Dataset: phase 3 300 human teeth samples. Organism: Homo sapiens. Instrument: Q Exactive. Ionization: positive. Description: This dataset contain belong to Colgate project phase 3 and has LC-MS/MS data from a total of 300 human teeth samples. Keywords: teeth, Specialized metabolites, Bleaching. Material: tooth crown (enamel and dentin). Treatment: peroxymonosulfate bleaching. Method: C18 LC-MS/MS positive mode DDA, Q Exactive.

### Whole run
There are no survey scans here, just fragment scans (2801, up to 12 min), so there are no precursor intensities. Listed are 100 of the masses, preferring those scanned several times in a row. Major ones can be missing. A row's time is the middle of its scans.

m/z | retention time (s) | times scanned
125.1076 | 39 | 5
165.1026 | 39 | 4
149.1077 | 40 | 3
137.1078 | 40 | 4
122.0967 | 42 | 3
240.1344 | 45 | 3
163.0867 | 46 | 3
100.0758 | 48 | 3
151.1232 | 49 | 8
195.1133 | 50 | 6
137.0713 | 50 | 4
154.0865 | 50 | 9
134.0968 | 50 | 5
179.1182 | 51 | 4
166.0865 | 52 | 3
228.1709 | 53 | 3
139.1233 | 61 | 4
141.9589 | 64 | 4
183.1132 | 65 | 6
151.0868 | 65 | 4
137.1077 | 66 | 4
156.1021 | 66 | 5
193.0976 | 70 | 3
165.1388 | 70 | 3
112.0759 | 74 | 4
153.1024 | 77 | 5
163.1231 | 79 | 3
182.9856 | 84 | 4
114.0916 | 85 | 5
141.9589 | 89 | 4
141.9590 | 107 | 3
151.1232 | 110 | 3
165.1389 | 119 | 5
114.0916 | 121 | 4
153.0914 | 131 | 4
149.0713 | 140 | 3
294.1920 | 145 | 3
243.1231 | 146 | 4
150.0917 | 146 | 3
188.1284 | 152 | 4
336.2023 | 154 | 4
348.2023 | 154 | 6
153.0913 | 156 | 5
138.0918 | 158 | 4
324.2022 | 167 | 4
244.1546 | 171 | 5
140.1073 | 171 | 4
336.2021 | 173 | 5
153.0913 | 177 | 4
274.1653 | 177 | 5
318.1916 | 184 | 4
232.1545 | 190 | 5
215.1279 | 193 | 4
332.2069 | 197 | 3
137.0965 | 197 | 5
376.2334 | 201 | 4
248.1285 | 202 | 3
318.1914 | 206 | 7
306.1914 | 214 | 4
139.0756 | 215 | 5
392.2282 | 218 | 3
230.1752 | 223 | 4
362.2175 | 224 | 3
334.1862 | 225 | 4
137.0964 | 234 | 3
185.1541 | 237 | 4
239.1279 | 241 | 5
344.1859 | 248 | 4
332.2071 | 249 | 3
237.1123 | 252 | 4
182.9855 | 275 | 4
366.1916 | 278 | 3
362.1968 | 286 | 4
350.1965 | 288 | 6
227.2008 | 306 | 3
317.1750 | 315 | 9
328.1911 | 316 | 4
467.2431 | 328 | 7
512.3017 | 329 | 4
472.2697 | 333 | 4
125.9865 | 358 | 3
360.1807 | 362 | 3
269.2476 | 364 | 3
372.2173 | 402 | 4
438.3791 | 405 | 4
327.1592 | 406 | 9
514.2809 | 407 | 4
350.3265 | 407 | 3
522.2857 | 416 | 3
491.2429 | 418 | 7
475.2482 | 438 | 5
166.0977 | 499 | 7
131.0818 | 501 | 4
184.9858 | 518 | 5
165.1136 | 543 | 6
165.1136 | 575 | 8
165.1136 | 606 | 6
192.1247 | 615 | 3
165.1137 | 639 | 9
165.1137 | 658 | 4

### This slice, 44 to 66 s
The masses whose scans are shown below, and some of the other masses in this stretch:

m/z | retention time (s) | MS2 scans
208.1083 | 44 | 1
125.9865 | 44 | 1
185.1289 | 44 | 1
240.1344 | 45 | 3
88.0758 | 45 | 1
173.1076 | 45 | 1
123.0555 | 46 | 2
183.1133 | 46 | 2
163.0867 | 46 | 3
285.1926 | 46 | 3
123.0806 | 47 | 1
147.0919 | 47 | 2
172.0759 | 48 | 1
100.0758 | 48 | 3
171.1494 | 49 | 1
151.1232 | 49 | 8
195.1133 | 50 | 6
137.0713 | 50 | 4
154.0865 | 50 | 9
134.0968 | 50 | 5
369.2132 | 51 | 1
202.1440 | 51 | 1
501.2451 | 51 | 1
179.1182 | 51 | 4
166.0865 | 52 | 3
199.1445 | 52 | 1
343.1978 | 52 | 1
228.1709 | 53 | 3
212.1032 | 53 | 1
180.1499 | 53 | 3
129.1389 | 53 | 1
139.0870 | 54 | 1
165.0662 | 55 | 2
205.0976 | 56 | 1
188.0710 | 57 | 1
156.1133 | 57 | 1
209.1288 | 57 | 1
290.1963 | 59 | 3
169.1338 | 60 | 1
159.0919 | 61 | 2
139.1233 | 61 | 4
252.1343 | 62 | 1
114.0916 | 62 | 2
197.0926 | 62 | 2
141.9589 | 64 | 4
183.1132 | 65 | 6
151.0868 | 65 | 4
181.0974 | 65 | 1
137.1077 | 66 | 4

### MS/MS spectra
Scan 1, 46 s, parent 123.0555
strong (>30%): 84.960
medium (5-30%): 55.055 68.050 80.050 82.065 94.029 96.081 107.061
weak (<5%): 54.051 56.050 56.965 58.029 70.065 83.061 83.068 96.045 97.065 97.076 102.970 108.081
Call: Tentative composition C6H7N2O+. Much of the strong signal is not assigned to this ion.

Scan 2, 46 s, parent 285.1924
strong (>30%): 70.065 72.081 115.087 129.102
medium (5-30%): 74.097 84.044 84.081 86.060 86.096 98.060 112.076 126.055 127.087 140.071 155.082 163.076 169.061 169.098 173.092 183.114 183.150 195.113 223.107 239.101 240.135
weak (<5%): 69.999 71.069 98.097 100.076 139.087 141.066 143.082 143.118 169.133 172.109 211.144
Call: C13H25N4O3+; most likely C13H24N4O3 as [M+H]+. No structure assigned. A better scan would help confirm this. Estimated probability 0.84.
Fragment ions:
- 70.065 C4H8N+
- 72.081 C4H10N+
- 74.097 C4H12N+
- 84.044 C4H6NO+
- 84.081 C5H10N+
- 86.060 C4H8NO+ loss of C9H17N3O2
- 86.096 C5H12N+ loss of C8H13N3O3
- 98.060 C5H8NO+ loss of C8H17N3O2
- 100.076 C5H10NO+ loss of C8H15N3O2
- 112.076 C6H10NO+ loss of C7H15N3O2
- 115.087 C5H11N2O+ loss of C8H14N2O2
- 126.055 C6H8NO2+ loss of C7H17N3O
- 127.087 C6H11N2O+ loss of C7H14N2O2
- 129.102 C6H13N2O+ loss of C7H12N2O2
- 140.071 C7H10NO2+ loss of C6H15N3O
- 143.082 C6H11N2O2+ loss of C7H14N2O
- 143.118 C7H15N2O+ loss of C6H10N2O2
- 155.082 C7H11N2O2+ loss of C6H14N2O
- 163.076 C10H11O2+
- 169.061 C7H9N2O3+ loss of C6H16N2
- 169.098 C8H13N2O2+ loss of C5H12N2O
- 173.092 C7H13N2O3+ loss of C6H12N2
- 183.114 C9H15N2O2+ loss of C4H10N2O
- 183.150 C10H19N2O+ loss of C3H6N2O2
- 195.113 C10H15N2O2+ loss of C3H10N2O
- 240.135 C11H18N3O3+ loss of C2H7N

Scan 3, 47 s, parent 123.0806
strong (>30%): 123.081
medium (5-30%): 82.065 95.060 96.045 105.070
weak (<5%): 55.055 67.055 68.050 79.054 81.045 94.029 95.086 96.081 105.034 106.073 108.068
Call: C8H11O+; most likely C8H10O as [M+H]+. No structure assigned.

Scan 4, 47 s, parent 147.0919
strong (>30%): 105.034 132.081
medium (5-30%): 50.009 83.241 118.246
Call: Tentative composition C9H11N2+. A better scan would help confirm this. Much of the strong signal is not assigned to this ion.

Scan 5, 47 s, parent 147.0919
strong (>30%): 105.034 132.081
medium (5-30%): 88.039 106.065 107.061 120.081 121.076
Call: Tentative composition C9H11N2+. A better scan would help confirm this. Much of the strong signal is not assigned to this ion.

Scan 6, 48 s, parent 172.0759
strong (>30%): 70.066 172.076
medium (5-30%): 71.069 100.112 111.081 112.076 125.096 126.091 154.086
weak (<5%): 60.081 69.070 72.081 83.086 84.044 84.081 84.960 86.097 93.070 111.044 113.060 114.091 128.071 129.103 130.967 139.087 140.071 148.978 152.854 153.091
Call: The ion is C11H10NO+. This ion alone may not settle the call.

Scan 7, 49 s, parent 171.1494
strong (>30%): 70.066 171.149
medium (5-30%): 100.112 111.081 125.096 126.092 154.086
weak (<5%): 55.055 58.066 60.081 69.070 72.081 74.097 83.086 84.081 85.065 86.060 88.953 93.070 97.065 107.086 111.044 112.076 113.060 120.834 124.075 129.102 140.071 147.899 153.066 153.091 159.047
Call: C9H19N2O+; most likely C9H18N2O as [M+H]+. No structure assigned. Estimated probability 0.81. Class: Carboxylic acids and derivatives.
Fragment ions:
- 70.066 C4H8N+ loss of C5H11NO
- 100.112 C6H14N+ loss of C3H5NO
- 111.081 C7H11O+ loss of C2H8N2
- 125.096 C8H13O+ loss of CH6N2
- 126.092 C7H12NO+ loss of C2H7N
- 171.149 precursor

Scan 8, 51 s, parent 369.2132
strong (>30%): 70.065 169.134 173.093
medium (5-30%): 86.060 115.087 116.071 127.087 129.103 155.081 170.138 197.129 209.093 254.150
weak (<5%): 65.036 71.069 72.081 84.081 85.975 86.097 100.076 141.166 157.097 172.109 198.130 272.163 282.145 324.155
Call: Likely Pro-Val-Gly-Pro, CC(C)C(NC(=O)C1CCCN1)C(=O)NCC(=O)N1CCCC1C(=O)O or a close isomer (C17H28N4O5, [M+H]+). Estimated probability 0.73. Class: Polypeptides.
Fragment ions:
- 70.065 C4H8N+
- 72.081 C4H10N+
- 86.060 C4H8NO+
- 115.087 C5H11N2O+
- 116.071 C5H10NO2+
- 127.087 C6H11N2O+
- 129.103 C6H13N2O+
- 155.081 C7H11N2O2+
- 169.134 C9H17N2O+
- 173.093 C7H13N2O3+ loss of C10H16N2O2
- 197.129 C10H17N2O2+ loss of C7H12N2O3
- 209.093 C10H13N2O3+ loss of C7H16N2O2
- 254.150 C12H20N3O3+ loss of C5H9NO2
- 282.145 C13H20N3O4+ loss of C4H9NO

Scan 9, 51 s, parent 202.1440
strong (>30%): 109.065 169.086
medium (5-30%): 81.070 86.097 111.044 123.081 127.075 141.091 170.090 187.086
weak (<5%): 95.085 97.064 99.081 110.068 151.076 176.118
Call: Tentative composition C10H20NO3+. The call may need more than this one scan. Estimated probability 0.83.
Fragment ions:
- 81.070 C6H9+ loss of C4H11NO3
- 86.097 C5H12N+ loss of C5H8O3
- 99.081 C6H11O+ loss of C4H9NO2
- 109.065 C7H9O+
- 111.044 C6H7O2+
- 127.075 C7H11O2+ loss of C3H9NO
- 141.091 C8H13O2+ loss of C2H7NO

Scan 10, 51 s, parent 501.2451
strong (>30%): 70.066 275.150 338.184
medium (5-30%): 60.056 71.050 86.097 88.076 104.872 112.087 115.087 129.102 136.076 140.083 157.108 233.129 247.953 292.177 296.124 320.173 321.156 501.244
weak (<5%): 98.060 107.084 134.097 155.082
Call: Tentatively Arg-Tyr-Tyr, NC(N)=NCCCC(N)C(=O)NC(Cc1ccc(O)cc1)C(=O)NC(Cc1ccc(O)cc1)C(=O)O or a related isomer (C24H32N6O6, [M+H]+). Estimated probability 0.53.
Fragment ions:
- 70.066 C4H8N+
- 71.050 C4H7O+
- 86.097 C5H12N+
- 88.076 C4H10NO+
- 98.060 C5H8NO+
- 112.087 C5H10N3+
- 115.087 C5H11N2O+
- 129.102 C6H13N2O+
- 134.097 C9H12N+
- 136.076 C8H10NO+
- 140.083 C6H10N3O+
- 155.082 C7H11N2O2+
- 157.108 C6H13N4O+
- 233.129 C13H17N2O2+
- 320.173 C15H22N5O3+ loss of C9H11NO3
- 321.156 C15H21N4O4+ loss of C9H12N2O2
- 338.184 C15H24N5O4+ loss of C9H9NO2
- 501.244 precursor

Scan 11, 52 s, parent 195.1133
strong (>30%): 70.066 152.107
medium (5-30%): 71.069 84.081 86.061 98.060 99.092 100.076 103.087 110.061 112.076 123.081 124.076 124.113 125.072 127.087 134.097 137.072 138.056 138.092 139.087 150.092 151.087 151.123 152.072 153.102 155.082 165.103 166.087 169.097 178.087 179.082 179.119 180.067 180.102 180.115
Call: Tentative composition C10H15N2O2+. Estimated probability 0.72.
Ranked candidates for C10H14N2O2 [M+H]+:
- O=C1C2CCCN2C(=O)C2CCCN12 0.14
- none of these 0.86
Fragment ions:
- 70.066 C4H8N+ loss of C6H7NO2
- 84.081 C5H10N+ loss of C5H5NO2
- 86.061 C4H8NO+ loss of C6H7NO
- 98.060 C5H8NO+ loss of C5H7NO
- 99.092 C5H11N2+ loss of C5H4O2
- 100.076 C5H10NO+ loss of C5H5NO
- 103.087 C4H11N2O+ loss of C6H4O
- 110.061 C6H8NO+ loss of C4H7NO
- 112.076 C6H10NO+ loss of C4H5NO
- 124.076 C7H10NO+ loss of C3H5NO
- 124.113 C8H14N+ loss of C2HNO2
- 125.072 C6H9N2O+ loss of C4H6O
- 127.087 C6H11N2O+ loss of C4H4O
- 134.097 C9H12N+ loss of CH3NO2
- 137.072 C7H9N2O+ loss of C3H6O
- 138.056 C7H8NO2+ loss of C3H7N
- 138.092 C8H12NO+ loss of C2H3NO
- 139.087 C7H11N2O+ loss of C3H4O
- 150.092 C9H12NO+ loss of CH3NO
- 151.087 C8H11N2O+ loss of C2H4O
- 151.123 C9H15N2+ loss of CO2
- 152.072 C8H10NO2+ loss of C2H5N
- 152.107 C9H14NO+ loss of HNCO
- 153.102 C8H13N2O+ loss of C2H2O
- 155.082 C7H11N2O2+ loss of C3H4
- 165.103 C9H13N2O+ loss of CH2O
- 166.087 C9H12NO2+ loss of CH3N
- 169.097 C8H13N2O2+ loss of C2H2
- 178.087 C10H12NO2+ loss of NH3
- 179.082 C9H11N2O2+ loss of CH4

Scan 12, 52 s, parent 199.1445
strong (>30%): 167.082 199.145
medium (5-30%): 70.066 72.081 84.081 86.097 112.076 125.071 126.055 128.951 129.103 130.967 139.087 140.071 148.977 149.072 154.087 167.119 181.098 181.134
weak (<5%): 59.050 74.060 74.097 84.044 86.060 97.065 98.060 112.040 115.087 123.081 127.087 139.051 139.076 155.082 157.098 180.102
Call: Tentative composition C10H19N2O2+. Estimated probability 0.57.
Fragment ions:
- 59.050 C3H7O+ loss of C7H12N2O
- 70.066 C4H8N+ loss of C6H11NO2
- 72.081 C4H10N+ loss of C6H9NO2
- 74.060 C3H8NO+ loss of C7H11NO
- 74.097 C4H12N+ loss of C6H7NO2
- 84.044 C4H6NO+ loss of C6H13NO
- 84.081 C5H10N+ loss of C5H9NO2
- 86.060 C4H8NO+ loss of C6H11NO
- 86.097 C5H12N+ loss of C5H7NO2
- 97.065 C6H9O+ loss of C4H10N2O
- 98.060 C5H8NO+ loss of C5H11NO
- 112.040 C5H6NO2+ loss of C5H13N
- 112.076 C6H10NO+ loss of C4H9NO
- 115.087 C5H11N2O+ loss of C5H8O
- 125.071 C6H9N2O+ loss of C4H10O
- 126.055 C6H8NO2+ loss of C4H11N
- 127.087 C6H11N2O+ loss of C4H8O
- 129.103 C6H13N2O+ loss of C4H6O
- 139.076 C8H11O2+ loss of C2H8N2
- 139.087 C7H11N2O+ loss of C3H8O
- 140.071 C7H10NO2+ loss of C3H9N
- 154.087 C8H12NO2+ loss of C2H7N
- 155.082 C7H11N2O2+ loss of C3H8
- 157.098 C7H13N2O2+ loss of C3H6
- 167.119 C9H15N2O+ loss of CH4O
- 181.134 C10H17N2O+ loss of H2O
- 199.145 precursor

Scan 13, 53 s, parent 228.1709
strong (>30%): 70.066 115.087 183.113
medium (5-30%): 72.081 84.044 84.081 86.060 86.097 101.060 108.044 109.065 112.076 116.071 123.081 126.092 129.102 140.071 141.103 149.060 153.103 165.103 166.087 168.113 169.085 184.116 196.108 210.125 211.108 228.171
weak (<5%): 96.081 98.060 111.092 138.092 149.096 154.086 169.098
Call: Tentative composition C11H22N3O2+. Estimated probability 0.81.
Fragment ions:
- 70.066 C4H8N+ loss of C7H14N2O2
- 72.081 C4H10N+ loss of C7H12N2O2
- 84.044 C4H6NO+ loss of C7H16N2O
- 84.081 C5H10N+ loss of C6H12N2O2
- 86.060 C4H8NO+ loss of C7H14N2O
- 86.097 C5H12N+ loss of C6H10N2O2
- 96.081 C6H10N+ loss of C5H12N2O2
- 98.060 C5H8NO+ loss of C6H14N2O
- 101.060 C5H9O2+ loss of C6H13N3
- 108.044 C6H6NO+
- 109.065 C7H9O+ loss of C4H13N3O
- 111.092 C6H11N2+ loss of C5H11NO2
- 112.076 C6H10NO+ loss of C5H12N2O
- 115.087 C5H11N2O+ loss of C6H11NO
- 116.071 C5H10NO2+ loss of C6H12N2
- 126.092 C7H12NO+ loss of C4H10N2O
- 129.102 C6H13N2O+ loss of C5H9NO
- 138.092 C8H12NO+ loss of C3H10N2O
- 140.071 C7H10NO2+ loss of C4H12N2
- 141.103 C7H13N2O+ loss of C4H9NO
- 153.103 C8H13N2O+ loss of C3H9NO
- 154.086 C8H12NO2+ loss of C3H10N2
- 165.103 C9H13N2O+
- 168.113 C8H14N3O+ loss of C3H8O
- 169.098 C8H13N2O2+ loss of C3H9N
- 183.113 C9H15N2O2+ loss of C2H7N
- 228.171 precursor

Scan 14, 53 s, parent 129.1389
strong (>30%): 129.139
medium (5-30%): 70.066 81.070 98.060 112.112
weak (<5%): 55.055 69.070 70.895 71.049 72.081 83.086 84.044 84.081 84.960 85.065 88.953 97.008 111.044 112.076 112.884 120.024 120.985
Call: C7H17N2+; most likely C7H16N2 as [M+H]+. No structure assigned.

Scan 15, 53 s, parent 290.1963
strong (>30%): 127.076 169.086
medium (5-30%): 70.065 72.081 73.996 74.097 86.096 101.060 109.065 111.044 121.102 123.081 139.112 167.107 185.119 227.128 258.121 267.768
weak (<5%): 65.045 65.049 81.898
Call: Tentative composition C14H28NO5+. Estimated probability 0.55.
Fragment ions:
- 101.060 C5H9O2+ loss of C9H19NO3
- 109.065 C7H9O+
- 111.044 C6H7O2+
- 121.102 C9H13+
- 127.076 C7H11O2+ loss of C7H17NO3
- 139.112 C9H15O+ loss of C5H13NO4
- 227.128 C12H19O4+

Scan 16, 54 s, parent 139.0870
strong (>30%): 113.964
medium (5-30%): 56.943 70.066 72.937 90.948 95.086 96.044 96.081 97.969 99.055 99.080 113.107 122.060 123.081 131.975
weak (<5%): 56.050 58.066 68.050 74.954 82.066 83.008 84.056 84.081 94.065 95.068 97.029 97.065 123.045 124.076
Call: Tentative composition C7H11N2O+. Much of the strong signal is not assigned to this ion.

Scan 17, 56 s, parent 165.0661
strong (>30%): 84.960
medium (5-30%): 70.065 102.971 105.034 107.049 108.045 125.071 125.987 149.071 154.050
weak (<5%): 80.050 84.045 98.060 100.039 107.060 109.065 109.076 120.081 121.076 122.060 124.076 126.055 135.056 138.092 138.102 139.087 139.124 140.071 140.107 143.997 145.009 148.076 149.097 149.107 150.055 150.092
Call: The ion is C8H9N2O2+. A better scan would help confirm this. Much of the strong signal is not assigned to this ion.

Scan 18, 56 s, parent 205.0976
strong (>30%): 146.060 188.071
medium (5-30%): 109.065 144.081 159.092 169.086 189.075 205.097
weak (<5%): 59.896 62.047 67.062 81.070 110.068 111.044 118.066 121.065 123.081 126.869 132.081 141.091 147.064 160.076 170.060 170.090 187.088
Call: C11H12N2O2, [M+H]+: Tryptophan or an isomer (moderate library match). NC(Cc1c[nH]c2ccccc12)C(=O)O The isomer O=C(O)CNCc1c[nH]c2ccccc12 fits about as well. (Indoles and derivatives).
Fragment ions:
- 118.066 C8H8N+ loss of C3H5NO2
- 132.081 C9H10N+ loss of C2H3NO2
- 144.081 C10H10N+ loss of CH3NO2
- 146.060 C9H8NO+ loss of C2H5NO
- 159.092 C10H11N2+ loss of CH2O2
- 160.076 C10H10NO+ loss of CH3NO
- 170.060 C11H8NO+ loss of H2O + NH3
- 188.071 C11H10NO2+ loss of NH3
- 205.097 precursor

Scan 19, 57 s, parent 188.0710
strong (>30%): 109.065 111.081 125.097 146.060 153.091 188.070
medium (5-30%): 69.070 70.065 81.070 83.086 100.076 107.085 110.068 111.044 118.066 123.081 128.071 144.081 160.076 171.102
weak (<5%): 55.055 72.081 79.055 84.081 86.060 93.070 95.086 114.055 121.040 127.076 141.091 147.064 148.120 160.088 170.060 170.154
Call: Elutes with scan 18, and together they fit one molecule, C11H12N2O2, as [M+H]+ there and [M+H-NH3]+ here. The ion is then C11H10NO2+.

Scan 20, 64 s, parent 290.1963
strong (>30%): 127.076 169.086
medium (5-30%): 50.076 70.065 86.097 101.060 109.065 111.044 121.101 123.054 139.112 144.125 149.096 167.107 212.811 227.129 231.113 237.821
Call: Tentative composition C14H28NO5+. Estimated probability 0.55.
Fragment ions:
- 101.060 C5H9O2+ loss of C9H19NO3
- 109.065 C7H9O+
- 111.044 C6H7O2+
- 121.101 C9H13+
- 127.076 C7H11O2+ loss of C7H17NO3
- 139.112 C9H15O+ loss of C5H13NO4
- 149.096 C10H13O+
- 227.129 C12H19O4+

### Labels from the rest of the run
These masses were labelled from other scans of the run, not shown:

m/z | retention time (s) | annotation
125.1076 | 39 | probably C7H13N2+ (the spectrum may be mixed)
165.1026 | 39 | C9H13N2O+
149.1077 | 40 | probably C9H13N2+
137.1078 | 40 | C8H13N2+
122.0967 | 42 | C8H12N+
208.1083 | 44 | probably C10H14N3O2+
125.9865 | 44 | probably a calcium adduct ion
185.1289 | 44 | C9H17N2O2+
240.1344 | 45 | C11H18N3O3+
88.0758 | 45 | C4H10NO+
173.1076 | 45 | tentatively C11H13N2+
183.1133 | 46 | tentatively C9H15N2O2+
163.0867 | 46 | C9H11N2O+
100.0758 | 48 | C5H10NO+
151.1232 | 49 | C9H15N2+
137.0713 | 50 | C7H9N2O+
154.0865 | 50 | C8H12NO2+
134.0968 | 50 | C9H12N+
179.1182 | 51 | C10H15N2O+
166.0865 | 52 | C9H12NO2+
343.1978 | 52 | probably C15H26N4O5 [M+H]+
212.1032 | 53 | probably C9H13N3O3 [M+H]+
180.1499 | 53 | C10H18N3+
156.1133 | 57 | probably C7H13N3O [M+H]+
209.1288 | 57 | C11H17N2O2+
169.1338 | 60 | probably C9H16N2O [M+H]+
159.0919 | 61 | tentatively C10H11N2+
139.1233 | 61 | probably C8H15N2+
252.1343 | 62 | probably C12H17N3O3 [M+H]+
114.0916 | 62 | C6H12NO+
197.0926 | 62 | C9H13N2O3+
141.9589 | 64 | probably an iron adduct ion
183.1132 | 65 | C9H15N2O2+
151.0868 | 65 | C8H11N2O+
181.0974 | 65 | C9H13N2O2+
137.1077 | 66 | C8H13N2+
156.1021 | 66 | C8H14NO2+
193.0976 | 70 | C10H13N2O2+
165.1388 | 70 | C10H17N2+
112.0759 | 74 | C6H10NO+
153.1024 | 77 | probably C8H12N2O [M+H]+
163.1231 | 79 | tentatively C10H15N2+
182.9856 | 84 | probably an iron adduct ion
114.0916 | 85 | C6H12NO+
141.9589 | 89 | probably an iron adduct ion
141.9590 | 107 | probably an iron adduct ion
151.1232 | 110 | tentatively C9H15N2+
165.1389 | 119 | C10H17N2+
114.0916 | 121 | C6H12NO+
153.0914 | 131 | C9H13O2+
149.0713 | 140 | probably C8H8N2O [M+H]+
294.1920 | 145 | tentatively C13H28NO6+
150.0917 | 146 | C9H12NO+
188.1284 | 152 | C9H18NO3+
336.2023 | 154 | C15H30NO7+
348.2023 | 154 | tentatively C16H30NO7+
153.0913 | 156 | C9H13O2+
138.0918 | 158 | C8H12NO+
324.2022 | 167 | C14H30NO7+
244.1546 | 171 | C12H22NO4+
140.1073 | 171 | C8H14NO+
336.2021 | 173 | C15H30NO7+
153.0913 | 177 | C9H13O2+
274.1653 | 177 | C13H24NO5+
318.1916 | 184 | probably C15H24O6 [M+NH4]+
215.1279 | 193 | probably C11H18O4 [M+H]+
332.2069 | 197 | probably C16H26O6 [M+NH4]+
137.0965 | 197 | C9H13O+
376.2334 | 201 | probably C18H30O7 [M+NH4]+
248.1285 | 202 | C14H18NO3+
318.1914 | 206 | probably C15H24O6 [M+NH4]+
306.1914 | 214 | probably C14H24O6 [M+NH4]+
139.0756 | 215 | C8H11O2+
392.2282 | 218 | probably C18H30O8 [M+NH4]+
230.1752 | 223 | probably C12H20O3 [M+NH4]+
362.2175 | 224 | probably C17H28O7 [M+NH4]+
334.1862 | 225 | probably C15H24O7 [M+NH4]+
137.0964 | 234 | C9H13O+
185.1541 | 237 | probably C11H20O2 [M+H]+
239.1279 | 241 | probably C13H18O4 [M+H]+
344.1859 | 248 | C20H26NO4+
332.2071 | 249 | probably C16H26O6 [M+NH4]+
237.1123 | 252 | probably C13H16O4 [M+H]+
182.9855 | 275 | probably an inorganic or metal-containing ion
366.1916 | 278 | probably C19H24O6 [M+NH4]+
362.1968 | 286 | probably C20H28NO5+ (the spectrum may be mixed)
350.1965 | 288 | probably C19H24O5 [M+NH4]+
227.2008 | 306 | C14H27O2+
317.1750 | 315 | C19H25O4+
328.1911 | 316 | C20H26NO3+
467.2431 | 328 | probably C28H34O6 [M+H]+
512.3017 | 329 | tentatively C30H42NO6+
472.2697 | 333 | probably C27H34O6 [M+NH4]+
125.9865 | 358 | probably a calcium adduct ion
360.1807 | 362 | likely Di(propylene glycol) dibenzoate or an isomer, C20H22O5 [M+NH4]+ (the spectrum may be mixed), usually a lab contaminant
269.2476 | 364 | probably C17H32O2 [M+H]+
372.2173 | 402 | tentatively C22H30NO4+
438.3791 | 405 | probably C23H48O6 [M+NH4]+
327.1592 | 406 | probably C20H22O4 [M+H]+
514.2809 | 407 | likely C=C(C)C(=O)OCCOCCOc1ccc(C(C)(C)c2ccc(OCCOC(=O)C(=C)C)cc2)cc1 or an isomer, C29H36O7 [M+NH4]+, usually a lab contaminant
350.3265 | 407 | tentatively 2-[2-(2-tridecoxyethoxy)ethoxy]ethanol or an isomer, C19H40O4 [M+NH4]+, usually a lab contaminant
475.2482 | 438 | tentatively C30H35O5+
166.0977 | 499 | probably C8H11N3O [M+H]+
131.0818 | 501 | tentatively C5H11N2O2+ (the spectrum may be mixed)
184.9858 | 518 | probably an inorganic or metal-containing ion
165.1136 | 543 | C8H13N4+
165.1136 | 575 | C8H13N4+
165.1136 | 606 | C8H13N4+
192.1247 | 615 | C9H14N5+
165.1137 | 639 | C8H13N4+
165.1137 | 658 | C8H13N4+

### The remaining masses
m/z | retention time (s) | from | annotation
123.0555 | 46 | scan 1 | tentatively C6H7N2O+ (the spectrum may be mixed)
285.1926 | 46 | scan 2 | probably C13H24N4O3 [M+H]+
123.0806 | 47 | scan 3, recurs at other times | probably C8H10O [M+H]+ (perhaps background, or a peak's tail)
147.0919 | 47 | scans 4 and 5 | tentatively C9H11N2+ (the spectrum may be mixed)
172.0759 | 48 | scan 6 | probably C11H10NO+
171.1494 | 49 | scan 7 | probably C9H18N2O [M+H]+
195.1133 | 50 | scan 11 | tentatively C10H15N2O2+
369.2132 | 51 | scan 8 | likely Pro-Val-Gly-Pro or an isomer, C17H28N4O5 [M+H]+
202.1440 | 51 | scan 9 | tentatively C10H20NO3+
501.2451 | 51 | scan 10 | tentatively Arg-Tyr-Tyr or an isomer, C24H32N6O6 [M+H]+
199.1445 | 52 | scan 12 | tentatively C10H19N2O2+
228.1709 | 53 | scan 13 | tentatively C11H22N3O2+
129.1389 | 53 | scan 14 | probably C7H16N2 [M+H]+
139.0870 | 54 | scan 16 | tentatively C7H11N2O+ (the spectrum may be mixed)
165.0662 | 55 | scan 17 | probably C8H9N2O2+ (the spectrum may be mixed)
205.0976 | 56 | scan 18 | tentatively Tryptophan or an isomer, C11H12N2O2 [M+H]+
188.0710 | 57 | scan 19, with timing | probably [M+H-NH3]+ of the molecule that gives 205.0976 (tentatively Tryptophan or an isomer)
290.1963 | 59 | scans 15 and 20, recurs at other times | tentatively C14H28NO5+ (perhaps background, or a peak's tail)
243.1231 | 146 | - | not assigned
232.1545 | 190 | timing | probably [M+NH4]+ of the molecule that gives 215.1279 (C11H18O4)
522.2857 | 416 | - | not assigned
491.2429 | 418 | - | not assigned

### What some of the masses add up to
- At 56 s, 2 masses probably come from one molecule, tentatively Tryptophan or an isomer (C11H12N2O2): 205.0976 [M+H]+ and 188.0710 [M+H-NH3]+.
- At 193 s, 2 masses probably come from one molecule, C11H18O4: 215.1279 [M+H]+ and 232.1545 [M+NH4]+.